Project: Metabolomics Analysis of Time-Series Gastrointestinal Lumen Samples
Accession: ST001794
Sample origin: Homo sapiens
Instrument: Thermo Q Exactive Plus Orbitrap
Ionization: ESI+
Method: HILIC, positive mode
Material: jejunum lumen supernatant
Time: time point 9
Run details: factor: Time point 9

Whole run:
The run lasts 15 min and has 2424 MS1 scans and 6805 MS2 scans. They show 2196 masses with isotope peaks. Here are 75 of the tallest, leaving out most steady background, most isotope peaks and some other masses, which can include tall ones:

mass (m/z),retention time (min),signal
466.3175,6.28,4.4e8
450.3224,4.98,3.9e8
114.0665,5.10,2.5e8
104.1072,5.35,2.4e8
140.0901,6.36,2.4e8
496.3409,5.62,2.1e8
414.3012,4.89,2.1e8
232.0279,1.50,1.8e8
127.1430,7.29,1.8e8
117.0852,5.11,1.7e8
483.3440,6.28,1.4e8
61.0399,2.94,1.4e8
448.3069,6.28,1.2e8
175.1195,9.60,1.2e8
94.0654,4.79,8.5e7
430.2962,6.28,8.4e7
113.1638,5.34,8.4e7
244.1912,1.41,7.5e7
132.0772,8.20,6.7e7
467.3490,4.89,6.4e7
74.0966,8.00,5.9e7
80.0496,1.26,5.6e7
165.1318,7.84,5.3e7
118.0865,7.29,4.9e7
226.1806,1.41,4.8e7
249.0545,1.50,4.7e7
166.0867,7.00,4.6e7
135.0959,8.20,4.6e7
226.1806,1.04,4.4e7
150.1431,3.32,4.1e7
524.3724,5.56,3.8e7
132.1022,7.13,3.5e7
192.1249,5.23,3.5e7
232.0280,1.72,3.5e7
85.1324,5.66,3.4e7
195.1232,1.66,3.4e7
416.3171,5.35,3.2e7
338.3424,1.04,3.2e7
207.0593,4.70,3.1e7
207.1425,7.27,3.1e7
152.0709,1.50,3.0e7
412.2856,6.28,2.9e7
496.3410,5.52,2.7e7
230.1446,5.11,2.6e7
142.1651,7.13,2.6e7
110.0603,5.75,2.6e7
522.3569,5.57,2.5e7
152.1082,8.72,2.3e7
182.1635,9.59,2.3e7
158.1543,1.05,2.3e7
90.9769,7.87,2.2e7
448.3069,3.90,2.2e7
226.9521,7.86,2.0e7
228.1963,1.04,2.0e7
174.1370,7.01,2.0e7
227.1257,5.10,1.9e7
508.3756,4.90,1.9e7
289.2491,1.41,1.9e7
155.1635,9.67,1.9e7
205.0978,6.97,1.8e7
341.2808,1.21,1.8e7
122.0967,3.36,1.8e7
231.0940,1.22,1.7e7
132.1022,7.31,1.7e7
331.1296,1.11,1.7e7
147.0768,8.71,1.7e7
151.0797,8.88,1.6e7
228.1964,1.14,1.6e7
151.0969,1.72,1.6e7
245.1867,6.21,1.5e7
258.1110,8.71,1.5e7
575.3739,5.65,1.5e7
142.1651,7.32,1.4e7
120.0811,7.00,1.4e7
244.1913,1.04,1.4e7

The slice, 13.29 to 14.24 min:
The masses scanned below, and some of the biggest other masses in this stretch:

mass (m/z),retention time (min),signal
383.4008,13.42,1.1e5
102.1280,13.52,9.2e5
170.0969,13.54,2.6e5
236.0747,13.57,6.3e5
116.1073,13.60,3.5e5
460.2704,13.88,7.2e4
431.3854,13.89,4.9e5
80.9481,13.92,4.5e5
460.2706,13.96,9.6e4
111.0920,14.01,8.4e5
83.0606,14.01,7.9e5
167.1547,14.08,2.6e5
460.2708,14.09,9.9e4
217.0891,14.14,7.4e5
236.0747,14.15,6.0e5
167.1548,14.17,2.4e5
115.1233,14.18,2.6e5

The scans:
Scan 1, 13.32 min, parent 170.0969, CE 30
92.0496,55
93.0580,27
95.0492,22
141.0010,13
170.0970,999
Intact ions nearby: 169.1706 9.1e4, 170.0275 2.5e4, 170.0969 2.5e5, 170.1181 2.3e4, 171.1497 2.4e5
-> The ion is C12H12N+. (p = 1.00).
Peaks:
- 170.0970 precursor
- 93.0580 C6H7N+•
- 92.0496 C6H6N+

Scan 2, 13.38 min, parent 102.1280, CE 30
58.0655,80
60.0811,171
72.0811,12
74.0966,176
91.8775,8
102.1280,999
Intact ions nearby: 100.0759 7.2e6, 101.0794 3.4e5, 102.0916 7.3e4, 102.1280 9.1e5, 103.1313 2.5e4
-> The ion is C6H16N+. (p = 1.00).
Peaks:
- 102.1280 precursor
- 74.0966 C4H12N+
- 72.0811 C4H10N+
- 60.0811 C3H10N+
- 58.0655 C3H8N+

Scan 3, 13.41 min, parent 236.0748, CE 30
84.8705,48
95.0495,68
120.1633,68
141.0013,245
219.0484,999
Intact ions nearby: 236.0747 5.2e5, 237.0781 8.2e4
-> [M+NH4]+ of C12H10O2S: Diphenylsulfone, O=S(=O)(c1ccccc1)c1ccccc1. (p = 0.95). Class: Benzene and substituted derivatives.
Chance of each structure for C12H10O2S [M+NH4]+:
- Diphenylsulfone, O=S(=O)(c1ccccc1)c1ccccc1, p=0.95
- other, p=0.05
Peaks:
- 219.0484 C12H11O2S+
- 141.0013 C6H5O2S+ from *S(=O)(=O)c1ccccc1
- 95.0495 C6H7O+

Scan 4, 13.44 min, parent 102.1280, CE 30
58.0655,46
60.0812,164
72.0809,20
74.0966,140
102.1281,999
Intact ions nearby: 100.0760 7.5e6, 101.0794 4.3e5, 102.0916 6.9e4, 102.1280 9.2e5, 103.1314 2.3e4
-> The ion is C6H16N+. (p = 1.00). Class: Organonitrogen compounds.
Peaks:
- 102.1281 precursor
- 74.0966 C4H12N+
- 72.0809 C4H10N+
- 60.0812 C3H10N+
- 58.0655 C3H8N+

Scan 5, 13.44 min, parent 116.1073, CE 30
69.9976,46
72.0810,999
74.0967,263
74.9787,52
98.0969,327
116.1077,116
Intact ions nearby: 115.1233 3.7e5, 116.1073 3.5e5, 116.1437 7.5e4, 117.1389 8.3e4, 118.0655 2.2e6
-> The ion is C6H14NO+. (p = 1.00).
Peaks:
- 116.1077 precursor
- 98.0969 C6H12N+
- 74.0967 C4H12N+
- 72.0810 C4H10N+

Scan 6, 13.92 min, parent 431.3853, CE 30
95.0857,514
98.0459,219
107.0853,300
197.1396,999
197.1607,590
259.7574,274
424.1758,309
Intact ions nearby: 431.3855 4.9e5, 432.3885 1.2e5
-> Ion formula probably C24H51N2O4+. A better scan would help confirm this.

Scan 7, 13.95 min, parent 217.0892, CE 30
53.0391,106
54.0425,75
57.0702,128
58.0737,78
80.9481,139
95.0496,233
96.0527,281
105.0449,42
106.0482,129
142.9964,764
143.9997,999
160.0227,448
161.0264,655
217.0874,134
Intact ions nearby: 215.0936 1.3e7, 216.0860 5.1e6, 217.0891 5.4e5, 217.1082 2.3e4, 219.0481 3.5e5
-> Neutral losses: C4H8 to 161.0264. Fragments with one fitting formula: 95.0496 C6H7O+, 57.0702 C4H9+, 53.0391 C4H5+.

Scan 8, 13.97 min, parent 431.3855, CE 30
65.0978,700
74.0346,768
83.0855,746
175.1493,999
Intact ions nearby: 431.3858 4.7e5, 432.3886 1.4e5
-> Ion formula probably C24H51N2O4+. A better scan would help confirm this. (p = 0.69).
Peaks:
- 175.1493 C13H19+
- 83.0855 C6H11+

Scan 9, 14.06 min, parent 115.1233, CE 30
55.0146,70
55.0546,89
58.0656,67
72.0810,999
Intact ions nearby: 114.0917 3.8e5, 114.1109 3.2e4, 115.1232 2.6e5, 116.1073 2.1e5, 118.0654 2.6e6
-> Ion C6H15N2+, likely [M+H]+ of C6H14N2; structure open. (p = 0.79).
Peaks:
- 72.0810 C4H10N+
- 58.0656 C3H8N+
- 55.0546 C4H7+

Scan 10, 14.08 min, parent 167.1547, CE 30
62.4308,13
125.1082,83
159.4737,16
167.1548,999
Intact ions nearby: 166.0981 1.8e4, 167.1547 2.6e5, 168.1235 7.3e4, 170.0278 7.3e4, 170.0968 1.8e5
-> The ion is C10H19N2+. A better scan would help confirm this. (p = 0.97).
Peaks:
- 167.1548 precursor
- 125.1082 C7H13N2+

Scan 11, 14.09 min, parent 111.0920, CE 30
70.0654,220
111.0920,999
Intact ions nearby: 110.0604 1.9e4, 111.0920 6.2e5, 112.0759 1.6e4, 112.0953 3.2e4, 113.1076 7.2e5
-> The ion is C6H11N2+. A better scan would help confirm this. (p = 0.97).
Peaks:
- 111.0920 precursor
- 70.0654 C4H8N+

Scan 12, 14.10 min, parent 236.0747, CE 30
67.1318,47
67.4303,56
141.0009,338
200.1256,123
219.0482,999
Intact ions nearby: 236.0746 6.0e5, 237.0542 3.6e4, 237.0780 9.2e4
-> The ion is C12H14NO2S+. (p = 1.00).
Peaks:
- 219.0482 C12H11O2S+
- 141.0009 C6H5O2S+

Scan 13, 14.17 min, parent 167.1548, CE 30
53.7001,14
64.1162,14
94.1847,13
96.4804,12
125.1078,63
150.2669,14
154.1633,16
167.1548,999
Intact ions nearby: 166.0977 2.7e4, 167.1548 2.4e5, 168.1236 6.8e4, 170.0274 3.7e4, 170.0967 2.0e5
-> The ion is C10H19N2+. A better scan would help confirm this.

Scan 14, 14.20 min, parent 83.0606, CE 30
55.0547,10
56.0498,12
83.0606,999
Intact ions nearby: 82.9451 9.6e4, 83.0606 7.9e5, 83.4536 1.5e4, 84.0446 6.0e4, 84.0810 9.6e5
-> Ion C4H7N2+, likely [M+H]+ of C4H6N2; structure open. (p = 0.93).
Chance of each structure for C4H6N2 [M+H]+:
- Fomepizole, Cc1cn[nH]c1, p=0.35
- 4-methylimidazole, Cc1cnc[nH]1, p=0.05
- N-methylpyrazole, Cn1cccn1, p=0.04
- 5-methyl-1H-pyrazole, Cc1ccn[nH]1, p=0.03
- 1-Methylimidazole, Cn1ccnc1, p=0.03
- other, p=0.50
Peaks:
- 83.0606 precursor
- 56.0498 C3H6N+

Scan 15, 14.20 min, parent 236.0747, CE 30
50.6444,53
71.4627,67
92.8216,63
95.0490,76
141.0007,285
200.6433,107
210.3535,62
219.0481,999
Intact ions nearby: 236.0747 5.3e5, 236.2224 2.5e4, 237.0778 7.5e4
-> [M+NH4]+ of C12H10O2S: Diphenylsulfone, O=S(=O)(c1ccccc1)c1ccccc1. (p = 0.95). Class: Benzene and substituted derivatives.
Chance of each structure for C12H10O2S [M+NH4]+:
- Diphenylsulfone, O=S(=O)(c1ccccc1)c1ccccc1, p=0.95
- other, p=0.05
Peaks:
- 219.0481 C12H11O2S+
- 141.0007 C6H5O2S+ from *S(=O)(=O)c1ccccc1
- 95.0490 C6H7O+

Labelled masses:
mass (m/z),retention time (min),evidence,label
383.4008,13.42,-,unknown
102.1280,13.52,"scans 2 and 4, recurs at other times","C6H16N+ (perhaps background, or a peak's tail)"
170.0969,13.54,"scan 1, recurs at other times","C12H12N+ (perhaps background, or a peak's tail)"
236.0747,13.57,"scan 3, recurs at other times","Diphenylsulfone, C12H10O2S [M+NH4]+, usually a lab contaminant (perhaps background, or a peak's tail)"
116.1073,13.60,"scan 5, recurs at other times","C6H14NO+ (perhaps background, or a peak's tail)"
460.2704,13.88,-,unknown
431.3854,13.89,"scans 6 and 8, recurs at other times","tentatively C24H51N2O4+ (perhaps background, or a peak's tail)"
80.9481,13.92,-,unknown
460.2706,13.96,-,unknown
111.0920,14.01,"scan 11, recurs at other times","probably C6H11N2+ (perhaps background, or a peak's tail)"
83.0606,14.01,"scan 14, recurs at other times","probably C4H6N2 [M+H]+ (perhaps background, or a peak's tail)"
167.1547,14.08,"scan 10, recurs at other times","probably C10H19N2+ (perhaps background, or a peak's tail)"
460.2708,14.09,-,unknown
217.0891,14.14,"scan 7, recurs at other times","unknown (perhaps background, or a peak's tail)"
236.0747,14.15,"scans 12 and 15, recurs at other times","Diphenylsulfone, C12H10O2S [M+NH4]+, usually a lab contaminant (perhaps background, or a peak's tail)"
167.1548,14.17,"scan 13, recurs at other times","probably C10H19N2+ (perhaps background, or a peak's tail)"
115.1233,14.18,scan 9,probably C6H14N2 [M+H]+